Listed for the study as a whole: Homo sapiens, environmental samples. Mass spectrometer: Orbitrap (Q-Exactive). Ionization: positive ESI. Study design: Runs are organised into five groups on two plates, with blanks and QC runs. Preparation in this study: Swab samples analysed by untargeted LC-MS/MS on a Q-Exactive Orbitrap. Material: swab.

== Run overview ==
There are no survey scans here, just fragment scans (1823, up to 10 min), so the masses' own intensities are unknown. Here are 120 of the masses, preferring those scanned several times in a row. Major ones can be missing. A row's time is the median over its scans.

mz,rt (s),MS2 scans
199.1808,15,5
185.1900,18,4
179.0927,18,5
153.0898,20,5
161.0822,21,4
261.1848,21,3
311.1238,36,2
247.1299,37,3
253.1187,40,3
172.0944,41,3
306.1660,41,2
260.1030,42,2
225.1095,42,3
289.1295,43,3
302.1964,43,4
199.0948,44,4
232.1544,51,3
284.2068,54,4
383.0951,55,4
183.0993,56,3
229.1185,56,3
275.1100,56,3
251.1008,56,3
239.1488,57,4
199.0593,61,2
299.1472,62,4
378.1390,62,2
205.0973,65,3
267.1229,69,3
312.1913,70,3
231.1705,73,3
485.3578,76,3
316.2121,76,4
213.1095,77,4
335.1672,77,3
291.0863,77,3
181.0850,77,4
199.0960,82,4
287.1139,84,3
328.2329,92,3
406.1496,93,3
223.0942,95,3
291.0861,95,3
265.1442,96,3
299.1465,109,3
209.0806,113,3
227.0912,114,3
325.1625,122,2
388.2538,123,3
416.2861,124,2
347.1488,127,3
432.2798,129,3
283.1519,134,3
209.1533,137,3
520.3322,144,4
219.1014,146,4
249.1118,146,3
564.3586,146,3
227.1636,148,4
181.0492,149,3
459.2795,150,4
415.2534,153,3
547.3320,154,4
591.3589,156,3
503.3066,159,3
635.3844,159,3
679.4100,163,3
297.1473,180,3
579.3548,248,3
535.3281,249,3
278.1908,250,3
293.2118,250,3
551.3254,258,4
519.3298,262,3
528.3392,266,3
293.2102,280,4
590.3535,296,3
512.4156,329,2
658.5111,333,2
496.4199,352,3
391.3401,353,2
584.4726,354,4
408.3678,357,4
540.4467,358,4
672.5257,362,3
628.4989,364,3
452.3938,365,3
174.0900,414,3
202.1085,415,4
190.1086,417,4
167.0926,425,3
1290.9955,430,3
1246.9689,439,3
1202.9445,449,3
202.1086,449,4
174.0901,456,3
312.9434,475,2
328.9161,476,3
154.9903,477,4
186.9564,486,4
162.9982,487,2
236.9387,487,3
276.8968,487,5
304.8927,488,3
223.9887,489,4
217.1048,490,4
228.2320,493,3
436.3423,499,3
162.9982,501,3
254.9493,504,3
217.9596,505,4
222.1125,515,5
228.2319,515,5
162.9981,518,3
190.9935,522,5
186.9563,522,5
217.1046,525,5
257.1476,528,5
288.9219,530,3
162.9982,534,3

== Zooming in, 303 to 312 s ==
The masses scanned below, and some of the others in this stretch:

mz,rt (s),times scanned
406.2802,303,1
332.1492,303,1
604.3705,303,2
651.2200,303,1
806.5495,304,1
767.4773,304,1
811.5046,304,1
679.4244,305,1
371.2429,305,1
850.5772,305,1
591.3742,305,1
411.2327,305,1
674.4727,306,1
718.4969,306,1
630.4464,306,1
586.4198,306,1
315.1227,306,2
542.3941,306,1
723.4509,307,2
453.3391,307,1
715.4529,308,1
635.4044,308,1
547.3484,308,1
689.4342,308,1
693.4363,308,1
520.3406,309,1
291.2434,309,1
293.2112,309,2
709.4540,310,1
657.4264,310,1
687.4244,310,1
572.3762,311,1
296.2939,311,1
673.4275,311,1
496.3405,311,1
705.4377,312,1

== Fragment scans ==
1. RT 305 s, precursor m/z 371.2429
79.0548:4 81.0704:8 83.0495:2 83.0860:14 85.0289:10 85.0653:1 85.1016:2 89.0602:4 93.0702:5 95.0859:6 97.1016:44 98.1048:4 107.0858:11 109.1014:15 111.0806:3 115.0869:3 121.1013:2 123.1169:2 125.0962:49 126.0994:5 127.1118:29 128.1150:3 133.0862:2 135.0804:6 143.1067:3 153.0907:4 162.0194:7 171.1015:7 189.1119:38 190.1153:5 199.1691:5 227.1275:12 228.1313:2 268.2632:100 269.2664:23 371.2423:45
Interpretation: Likely formula C20H34O6 ([M+H]+, ion C20H35O6+). Estimated probability 0.81.
Peak formulas, by exact mass:
79.0548 C6H7+
81.0704 C6H9+
83.0860 C6H11+
85.0289 C4H5O2+
89.0602 C4H9O2+
93.0702 C7H9+
95.0859 C7H11+
97.1016 C7H13+
107.0858 C8H11+
109.1014 C8H13+
125.0962 C8H13O+
127.1118 C8H15O+
135.0804 C9H11O+
171.1015 C9H15O3+
189.1119 C9H17O4+
199.1691 C12H23O2+
227.1275 C12H19O4+
371.2423 precursor

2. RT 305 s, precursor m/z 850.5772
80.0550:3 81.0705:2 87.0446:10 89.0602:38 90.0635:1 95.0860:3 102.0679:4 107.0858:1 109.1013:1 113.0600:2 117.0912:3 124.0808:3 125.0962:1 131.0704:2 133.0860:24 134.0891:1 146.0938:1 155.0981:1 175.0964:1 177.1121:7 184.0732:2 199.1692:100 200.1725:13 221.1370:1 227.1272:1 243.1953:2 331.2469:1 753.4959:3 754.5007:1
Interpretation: [M+NH4]+ of C40H80O17; best candidate, uncertain: CCCCCCCCCC(=O)OCCOCCOCCOCCOCCOCCOCCOCCOCCOCCOCCOCCOCCOCCOCCO. Estimated probability 0.66. Class: Fatty Acyls.
Structure candidates for C40H80O17 [M+NH4]+, most likely first:
0.66 CCCCCCCCCC(=O)OCCOCCOCCOCCOCCOCCOCCOCCOCCOCCOCCOCCOCCOCCOCCO
0.34 none of these
Peak formulas, by exact mass:
87.0446 C4H7O2+
89.0602 C4H9O2+
177.1121 C8H17O4+
199.1692 C12H23O2+

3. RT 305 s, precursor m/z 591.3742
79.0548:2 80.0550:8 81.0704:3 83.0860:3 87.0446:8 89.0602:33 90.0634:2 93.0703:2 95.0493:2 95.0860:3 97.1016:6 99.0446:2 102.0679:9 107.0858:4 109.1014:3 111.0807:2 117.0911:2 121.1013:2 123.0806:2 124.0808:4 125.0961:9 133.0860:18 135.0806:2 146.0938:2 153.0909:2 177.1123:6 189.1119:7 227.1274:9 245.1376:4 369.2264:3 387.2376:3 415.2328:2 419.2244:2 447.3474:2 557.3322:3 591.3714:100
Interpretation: [M+Na]+ of C28H56O11; best candidate, uncertain: CCCCCCCCCC(=O)OCCOCCOCCOCCOCCOCCOCCOCCOCCO. This ion alone may not settle the call. Estimated probability 0.64.
Peak formulas, by exact mass:
79.0548 C6H7+
81.0704 C6H9+
83.0860 C6H11+
87.0446 C4H7O2+
89.0602 C4H9O2+
93.0703 C7H9+
95.0493 C6H7O+
95.0860 C7H11+
97.1016 C7H13+
99.0446 C5H7O2+
107.0858 C8H11+
109.1014 C8H13+
111.0807 C7H11O+
117.0911 C6H13O2+
121.1013 C9H13+
123.0806 C8H11O+
125.0961 C8H13O+
135.0806 C9H11O+
153.0909 C9H13O2+
177.1123 C8H17O4+
189.1119 C9H17O4+
227.1274 C12H19O4+
369.2264 C18H34NaO6+
387.2376 C18H36NaO7+
415.2328 C19H36NaO8+
419.2244 C18H36NaO9+
591.3714 precursor

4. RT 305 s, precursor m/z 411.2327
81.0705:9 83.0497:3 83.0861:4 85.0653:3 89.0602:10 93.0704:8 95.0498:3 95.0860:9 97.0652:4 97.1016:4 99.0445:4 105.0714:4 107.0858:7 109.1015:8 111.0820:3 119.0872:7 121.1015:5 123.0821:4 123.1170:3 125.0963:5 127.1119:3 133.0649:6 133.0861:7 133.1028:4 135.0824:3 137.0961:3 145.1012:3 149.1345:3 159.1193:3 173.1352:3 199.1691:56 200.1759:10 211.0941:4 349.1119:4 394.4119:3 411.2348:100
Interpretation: Ion formula probably C20H36NaO7+.
Peak formulas, by exact mass:
81.0705 C6H9+
83.0497 C5H7O+
83.0861 C6H11+
85.0653 C5H9O+
89.0602 C4H9O2+
93.0704 C7H9+
95.0498 C6H7O+
95.0860 C7H11+
97.0652 C6H9O+
97.1016 C7H13+
99.0445 C5H7O2+
107.0858 C8H11+
109.1015 C8H13+
121.1015 C9H13+
123.1170 C9H15+
125.0963 C8H13O+
127.1119 C8H15O+
133.0649 C9H9O+
137.0961 C9H13O+
145.1012 C11H13+
199.1691 C12H23O2+
211.0941 C9H16NaO4+
411.2348 precursor

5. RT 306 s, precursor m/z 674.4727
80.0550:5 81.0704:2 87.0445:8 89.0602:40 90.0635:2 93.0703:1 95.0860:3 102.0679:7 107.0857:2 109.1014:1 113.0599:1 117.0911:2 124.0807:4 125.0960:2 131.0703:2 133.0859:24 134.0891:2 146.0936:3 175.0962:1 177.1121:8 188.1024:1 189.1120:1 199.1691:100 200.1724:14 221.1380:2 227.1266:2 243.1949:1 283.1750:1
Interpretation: [M+NH4]+ of C32H64O13, probably CCCCCCCCCC(=O)OCCOCCOCCOCCOCCOCCOCCOCCOCCOCCOCCO. Estimated probability 0.73. Class: Fatty Acyls.
Structure candidates for C32H64O13 [M+NH4]+, most likely first:
0.73 CCCCCCCCCC(=O)OCCOCCOCCOCCOCCOCCOCCOCCOCCOCCOCCO
0.27 none of these
Peak formulas, by exact mass:
87.0445 C4H7O2+
89.0602 C4H9O2+
177.1121 C8H17O4+
199.1691 C12H23O2+

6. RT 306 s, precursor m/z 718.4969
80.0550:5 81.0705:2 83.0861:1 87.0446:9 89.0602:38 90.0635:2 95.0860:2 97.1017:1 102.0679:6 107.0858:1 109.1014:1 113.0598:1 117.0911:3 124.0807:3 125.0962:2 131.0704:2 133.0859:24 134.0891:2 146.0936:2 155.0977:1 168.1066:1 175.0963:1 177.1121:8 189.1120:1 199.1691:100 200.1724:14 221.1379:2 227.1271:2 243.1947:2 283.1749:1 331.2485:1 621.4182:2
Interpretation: [M+NH4]+ of C34H68O14; best candidate, uncertain: CCCCCCCCCC(=O)OCCOCCOCCOCCOCCOCCOCCOCCOCCOCCOCCOCCO. Estimated probability 0.51. Class: Fatty Acyls. This scan alone may not settle the call.
Structure candidates for C34H68O14 [M+NH4]+, most likely first:
0.51 CCCCCCCCCC(=O)OCCOCCOCCOCCOCCOCCOCCOCCOCCOCCOCCOCCO
0.49 none of these
Peak formulas, by exact mass:
87.0446 C4H7O2+
89.0602 C4H9O2+
177.1121 C8H17O4+
199.1691 C12H23O2+

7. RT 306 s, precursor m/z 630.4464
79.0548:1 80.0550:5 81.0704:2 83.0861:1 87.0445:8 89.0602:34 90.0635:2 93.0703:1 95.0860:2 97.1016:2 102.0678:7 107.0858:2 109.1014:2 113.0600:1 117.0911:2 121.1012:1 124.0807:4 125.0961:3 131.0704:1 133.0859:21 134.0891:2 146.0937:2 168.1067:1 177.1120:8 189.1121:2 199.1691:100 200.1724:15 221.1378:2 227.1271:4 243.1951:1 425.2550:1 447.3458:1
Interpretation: [M+NH4]+ of C30H60O12; best candidate, uncertain: CCCCCCCCCC(=O)OCCOCCOCCOCCOCCOCCOCCOCCOCCOCCO. Estimated probability 0.60.
Structure candidates for C30H60O12 [M+NH4]+, most likely first:
0.60 CCCCCCCCCC(=O)OCCOCCOCCOCCOCCOCCOCCOCCOCCOCCO
0.40 none of these
Peak formulas, by exact mass:
87.0445 C4H7O2+
89.0602 C4H9O2+
177.1120 C8H17O4+
199.1691 C12H23O2+

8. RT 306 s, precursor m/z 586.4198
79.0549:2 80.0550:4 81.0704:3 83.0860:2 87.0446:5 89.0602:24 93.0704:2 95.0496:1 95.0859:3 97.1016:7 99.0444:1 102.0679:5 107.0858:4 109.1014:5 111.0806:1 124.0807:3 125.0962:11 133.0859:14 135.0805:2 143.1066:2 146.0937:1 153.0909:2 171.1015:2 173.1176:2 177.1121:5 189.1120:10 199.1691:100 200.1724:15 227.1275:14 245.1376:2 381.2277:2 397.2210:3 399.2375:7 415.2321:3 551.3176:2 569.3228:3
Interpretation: Comes out with scan 3, and the two masses fit one molecule, C28H56O11, as [M+Na]+ there and [M+NH4]+ here. [M+NH4]+ of C28H56O11, probably CCCCCCCCCC(=O)OCCOCCOCCOCCOCCOCCOCCOCCOCCO. Estimated probability 0.74. Class: Fatty Acyls.
Structure candidates for C28H56O11 [M+NH4]+, most likely first:
0.74 CCCCCCCCCC(=O)OCCOCCOCCOCCOCCOCCOCCOCCOCCO
0.26 none of these
Peak formulas, by exact mass:
87.0446 C4H7O2+
89.0602 C4H9O2+
97.1016 C7H13+
109.1014 C8H13+
125.0962 C8H13O+
177.1121 C8H17O4+
189.1120 C9H17O4+
199.1691 C12H23O2+
227.1275 C12H19O4+

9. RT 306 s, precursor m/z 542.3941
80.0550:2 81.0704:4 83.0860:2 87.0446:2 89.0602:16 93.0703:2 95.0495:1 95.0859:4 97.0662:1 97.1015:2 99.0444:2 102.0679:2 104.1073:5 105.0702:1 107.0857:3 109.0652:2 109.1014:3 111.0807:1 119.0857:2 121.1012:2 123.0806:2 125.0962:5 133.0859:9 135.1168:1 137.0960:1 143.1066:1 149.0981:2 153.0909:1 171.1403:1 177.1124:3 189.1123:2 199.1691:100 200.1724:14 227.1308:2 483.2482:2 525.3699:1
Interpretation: [M+NH4]+ of C26H52O10; best candidate, uncertain: CCCCCCCCCC(=O)OCCOCCOCCOCCOCCOCCOCCOCCO. Estimated probability 0.69.
Structure candidates for C26H52O10 [M+NH4]+, most likely first:
0.69 CCCCCCCCCC(=O)OCCOCCOCCOCCOCCOCCOCCOCCO
0.31 none of these
Peak formulas, by exact mass:
89.0602 C4H9O2+
125.0962 C8H13O+
199.1691 C12H23O2+

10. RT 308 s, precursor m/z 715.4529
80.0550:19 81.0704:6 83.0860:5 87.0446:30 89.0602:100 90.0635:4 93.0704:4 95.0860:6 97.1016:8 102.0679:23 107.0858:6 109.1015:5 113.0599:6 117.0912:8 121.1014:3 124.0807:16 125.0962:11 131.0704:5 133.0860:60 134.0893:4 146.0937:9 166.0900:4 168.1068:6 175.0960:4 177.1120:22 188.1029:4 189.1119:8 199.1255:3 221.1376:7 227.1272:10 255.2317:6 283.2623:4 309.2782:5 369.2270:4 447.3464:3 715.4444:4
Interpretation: Ranked ion formulas (unconfirmed): C38H68O10P+, score 0.42. Small ions: 109.1015 C8H13+, 107.0858 C8H11+, 97.1016 C7H13+, 95.0860 C7H11+, 89.0602 C4H9O2+, 87.0446 C4H7O2+, 83.0860 C6H11+, 81.0704 C6H9+. Commonly read as 89.0602 (polyethylene glycol unit), though other structures fit.

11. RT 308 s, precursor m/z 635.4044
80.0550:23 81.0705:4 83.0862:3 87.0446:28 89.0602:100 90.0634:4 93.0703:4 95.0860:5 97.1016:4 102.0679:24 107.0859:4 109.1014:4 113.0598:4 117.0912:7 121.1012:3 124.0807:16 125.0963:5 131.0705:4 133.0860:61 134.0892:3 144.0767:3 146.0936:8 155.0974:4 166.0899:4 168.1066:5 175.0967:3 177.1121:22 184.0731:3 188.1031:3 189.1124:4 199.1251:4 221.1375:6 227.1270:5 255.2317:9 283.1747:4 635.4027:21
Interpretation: Small ions: 95.0860 C7H11+, 89.0602 C4H9O2+, 87.0446 C4H7O2+. Commonly read as 89.0602 (polyethylene glycol unit), though other structures fit.

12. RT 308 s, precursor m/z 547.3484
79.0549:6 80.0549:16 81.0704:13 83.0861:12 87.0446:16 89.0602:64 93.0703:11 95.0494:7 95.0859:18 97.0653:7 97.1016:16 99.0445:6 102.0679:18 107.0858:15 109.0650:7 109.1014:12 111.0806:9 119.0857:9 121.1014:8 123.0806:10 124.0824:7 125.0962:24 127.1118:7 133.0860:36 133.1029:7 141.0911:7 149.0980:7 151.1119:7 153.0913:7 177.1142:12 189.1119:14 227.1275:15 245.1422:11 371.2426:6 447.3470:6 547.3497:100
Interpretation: Elutes with scan 9, and the two masses fit one molecule, C26H52O10, as [M+NH4]+ there and [M+Na]+ here. Without that clue: Ranked ion formulas (unconfirmed): C28H51O10+, score 0.60. Top candidate: [M+H]+ of C28H50O10. If C28H51O10+: assigned product ions: 371.2426 C20H35O6+, 227.1275 C12H19O4+, 189.1119 C9H17O4+, 153.0913 C9H13O2+, 151.1119 C10H15O+, 141.0911 C8H13O2+, 127.1118 C8H15O+, 125.0962 C8H13O+, 123.0806 C8H11O+, 121.1014 C9H13+, 119.0857 C9H11+, 111.0806 C7H11O+, 109.1014 C8H13+, 109.0650 C7H9O+, 107.0858 C8H11+, 99.0445 C5H7O2+, 97.1016 C7H13+, 97.0653 C6H9O+, 95.0859 C7H11+, 95.0494 C6H7O+, 93.0703 C7H9+, 89.0602 C4H9O2+, 87.0446 C4H7O2+, 83.0861 C6H11+, 81.0704 C6H9+, 79.0549 C6H7+.

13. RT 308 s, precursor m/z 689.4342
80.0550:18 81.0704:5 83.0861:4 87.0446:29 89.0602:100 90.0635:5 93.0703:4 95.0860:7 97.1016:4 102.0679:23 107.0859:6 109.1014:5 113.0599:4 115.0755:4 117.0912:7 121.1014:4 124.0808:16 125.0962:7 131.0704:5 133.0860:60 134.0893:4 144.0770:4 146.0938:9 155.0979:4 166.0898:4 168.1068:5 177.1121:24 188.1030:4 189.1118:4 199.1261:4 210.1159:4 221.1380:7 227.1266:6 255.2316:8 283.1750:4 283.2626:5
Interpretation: Small ions: 109.1014 C8H13+, 107.0859 C8H11+, 95.0860 C7H11+, 89.0602 C4H9O2+, 87.0446 C4H7O2+, 81.0704 C6H9+. Commonly read as 89.0602 (polyethylene glycol unit), though other structures fit.

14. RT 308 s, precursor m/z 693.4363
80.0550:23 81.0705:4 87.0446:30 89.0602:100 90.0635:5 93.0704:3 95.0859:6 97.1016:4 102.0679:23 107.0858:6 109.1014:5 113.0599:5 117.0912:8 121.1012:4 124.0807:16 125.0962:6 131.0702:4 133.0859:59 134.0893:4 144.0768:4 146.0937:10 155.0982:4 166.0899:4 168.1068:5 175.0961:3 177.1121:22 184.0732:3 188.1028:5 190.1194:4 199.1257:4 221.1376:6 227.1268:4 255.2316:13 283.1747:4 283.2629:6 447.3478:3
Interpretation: Small ions: 109.1014 C8H13+, 107.0858 C8H11+, 95.0859 C7H11+, 89.0602 C4H9O2+, 87.0446 C4H7O2+. Commonly read as 89.0602 (polyethylene glycol unit), though other structures fit.

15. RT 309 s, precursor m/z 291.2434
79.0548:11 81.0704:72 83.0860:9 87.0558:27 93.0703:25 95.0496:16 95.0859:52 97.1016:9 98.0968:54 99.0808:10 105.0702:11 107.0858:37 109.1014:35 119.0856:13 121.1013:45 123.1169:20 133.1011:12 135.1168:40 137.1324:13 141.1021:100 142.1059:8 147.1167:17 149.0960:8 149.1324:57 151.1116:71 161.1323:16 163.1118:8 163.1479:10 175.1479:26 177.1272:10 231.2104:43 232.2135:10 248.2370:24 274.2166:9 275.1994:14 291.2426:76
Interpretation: Ion formula probably C18H31N2O+. Estimated probability 0.89.
Peak formulas, by exact mass:
79.0548 C6H7+
81.0704 C6H9+
83.0860 C6H11+
87.0558 C3H7N2O+
93.0703 C7H9+
95.0496 C6H7O+
95.0859 C7H11+
97.1016 C7H13+
98.0968 C6H12N+
99.0808 C6H11O+
105.0702 C8H9+
107.0858 C8H11+
109.1014 C8H13+
119.0856 C9H11+
121.1013 C9H13+
123.1169 C9H15+
135.1168 C10H15+
137.1324 C10H17+
141.1021 C7H13N2O+
147.1167 C11H15+
149.0960 C10H13O+
149.1324 C11H17+
151.1116 C10H15O+
161.1323 C12H17+
163.1118 C11H15O+
163.1479 C12H19+
175.1479 C13H19+
177.1272 C12H17O+
231.2104 C17H27+ (CH4N2O lost)
248.2370 C17H30N+ (HNCO lost)
274.2166 C18H28NO+ (NH3 lost)
291.2426 precursor

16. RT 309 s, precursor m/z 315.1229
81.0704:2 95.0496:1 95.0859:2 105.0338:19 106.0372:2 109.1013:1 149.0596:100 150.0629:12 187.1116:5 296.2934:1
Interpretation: Likely Diethylene glycol dibenzoate, O=C(OCCOCCOC(=O)c1ccccc1)c1ccccc1 or a close isomer (C18H18O5, [M+H]+). Estimated probability 0.89.
Structure candidates for C18H18O5 [M+H]+, most likely first:
0.42 Diethylene glycol dibenzoate, O=C(OCCOCCOC(=O)c1ccccc1)c1ccccc1
0.58 none of these
Peak formulas, by exact mass:
105.0338 C7H5O+
149.0596 C9H9O2+
187.1116 C13H15O+

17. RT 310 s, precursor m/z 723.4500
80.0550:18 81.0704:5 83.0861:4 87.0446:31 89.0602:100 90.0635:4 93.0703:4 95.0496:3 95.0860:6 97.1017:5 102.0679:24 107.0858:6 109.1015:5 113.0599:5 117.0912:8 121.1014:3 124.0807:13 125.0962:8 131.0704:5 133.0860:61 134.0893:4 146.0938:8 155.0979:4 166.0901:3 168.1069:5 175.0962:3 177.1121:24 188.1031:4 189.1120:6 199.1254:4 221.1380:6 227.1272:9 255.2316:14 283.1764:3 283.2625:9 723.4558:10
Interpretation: Appears at about the same time as scan 6, and together they fit one molecule, C34H68O14, as [M+NH4]+ there and [M+Na]+ here. Going by this scan only: Ranked ion formulas (unconfirmed): C36H67O14+, score 0.20. Small ions: 107.0858 C8H11+, 97.1017 C7H13+, 95.0860 C7H11+, 89.0602 C4H9O2+, 87.0446 C4H7O2+, 81.0704 C6H9+. Commonly read as 89.0602 (polyethylene glycol unit), though other structures fit.

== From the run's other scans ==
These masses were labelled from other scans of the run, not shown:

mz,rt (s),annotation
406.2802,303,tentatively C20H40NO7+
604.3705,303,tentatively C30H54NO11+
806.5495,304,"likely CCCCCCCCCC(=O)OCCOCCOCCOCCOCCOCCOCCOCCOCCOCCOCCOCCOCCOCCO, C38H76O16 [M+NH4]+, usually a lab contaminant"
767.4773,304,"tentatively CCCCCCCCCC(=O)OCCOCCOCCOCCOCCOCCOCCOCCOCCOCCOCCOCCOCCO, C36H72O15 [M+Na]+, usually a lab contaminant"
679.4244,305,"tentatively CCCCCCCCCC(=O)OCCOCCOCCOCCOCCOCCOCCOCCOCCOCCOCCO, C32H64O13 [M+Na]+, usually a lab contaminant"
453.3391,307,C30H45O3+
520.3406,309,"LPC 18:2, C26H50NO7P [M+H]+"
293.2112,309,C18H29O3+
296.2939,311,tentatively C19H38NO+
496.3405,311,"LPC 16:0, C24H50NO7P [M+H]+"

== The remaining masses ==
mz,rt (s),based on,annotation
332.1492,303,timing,"probably [M+NH4]+ of the molecule that gives 315.1227 (likely Diethylene glycol dibenzoate or an isomer), usually a lab contaminant"
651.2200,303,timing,"probably [2M+Na]+ of the molecule that gives 315.1227 (likely Diethylene glycol dibenzoate or an isomer), usually a lab contaminant"
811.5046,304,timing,"probably [M+Na]+ of the molecule that gives 806.5495 (C38H76O16), usually a lab contaminant"
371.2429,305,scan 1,probably C20H34O6 [M+H]+
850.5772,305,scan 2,"tentatively CCCCCCCCCC(=O)OCCOCCOCCOCCOCCOCCOCCOCCOCCOCCOCCOCCOCCOCCOCCO, C40H80O17 [M+NH4]+, usually a lab contaminant"
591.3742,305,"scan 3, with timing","probably [M+Na]+ of the molecule that gives 586.4198 (likely CCCCCCCCCC(=O)OCCOCCOCCOCCOCCOCCOCCOCCOCCO), usually a lab contaminant"
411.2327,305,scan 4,tentatively C20H36NaO7+
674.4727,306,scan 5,"likely CCCCCCCCCC(=O)OCCOCCOCCOCCOCCOCCOCCOCCOCCOCCOCCO, C32H64O13 [M+NH4]+, usually a lab contaminant"
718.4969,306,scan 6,"tentatively CCCCCCCCCC(=O)OCCOCCOCCOCCOCCOCCOCCOCCOCCOCCOCCOCCO, C34H68O14 [M+NH4]+, usually a lab contaminant"
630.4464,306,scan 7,"tentatively CCCCCCCCCC(=O)OCCOCCOCCOCCOCCOCCOCCOCCOCCOCCO, C30H60O12 [M+NH4]+, usually a lab contaminant"
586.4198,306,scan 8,"likely CCCCCCCCCC(=O)OCCOCCOCCOCCOCCOCCOCCOCCOCCO, C28H56O11 [M+NH4]+, usually a lab contaminant"
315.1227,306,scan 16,"likely Diethylene glycol dibenzoate or an isomer, C18H18O5 [M+H]+, usually a lab contaminant"
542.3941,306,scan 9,"tentatively CCCCCCCCCC(=O)OCCOCCOCCOCCOCCOCCOCCOCCO, C26H52O10 [M+NH4]+, usually a lab contaminant"
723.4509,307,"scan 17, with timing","probably [M+Na]+ of the molecule that gives 718.4969 (C34H68O14), usually a lab contaminant"
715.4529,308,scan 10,no label
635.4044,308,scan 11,no label
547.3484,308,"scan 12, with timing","probably [M+Na]+ of the molecule that gives 542.3941 (tentatively CCCCCCCCCC(=O)OCCOCCOCCOCCOCCOCCOCCOCCO), usually a lab contaminant"
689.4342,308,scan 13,no label
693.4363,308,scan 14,no label
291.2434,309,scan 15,tentatively C18H31N2O+
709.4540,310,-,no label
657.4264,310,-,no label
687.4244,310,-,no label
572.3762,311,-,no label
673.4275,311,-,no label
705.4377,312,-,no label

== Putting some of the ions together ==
- At 304 s, 2 masses probably come from one molecule, likely CCCCCCCCCC(=O)OCCOCCOCCOCCOCCOCCOCCOCCOCCOCCOCCOCCOCCOCCO (C38H76O16), usually a lab contaminant: 806.5495 [M+NH4]+ and 811.5046 [M+Na]+.
- At 306 s, 2 masses probably come from one molecule, tentatively CCCCCCCCCC(=O)OCCOCCOCCOCCOCCOCCOCCOCCOCCOCCOCCOCCO (C34H68O14), usually a lab contaminant: 718.4969 [M+NH4]+ and 723.4509 [M+Na]+.
- At 306 s, 2 masses probably come from one molecule, likely CCCCCCCCCC(=O)OCCOCCOCCOCCOCCOCCOCCOCCOCCO (C28H56O11), usually a lab contaminant: 586.4198 [M+NH4]+ and 591.3742 [M+Na]+.
- At 306 s, 3 masses probably come from one molecule, likely Diethylene glycol dibenzoate or an isomer (C18H18O5), usually a lab contaminant: 315.1227 [M+H]+, 332.1492 [M+NH4]+ and 651.2200 [2M+Na]+.
- At 306 s, 2 masses probably come from one molecule, tentatively CCCCCCCCCC(=O)OCCOCCOCCOCCOCCOCCOCCOCCO (C26H52O10), usually a lab contaminant: 542.3941 [M+NH4]+ and 547.3484 [M+Na]+.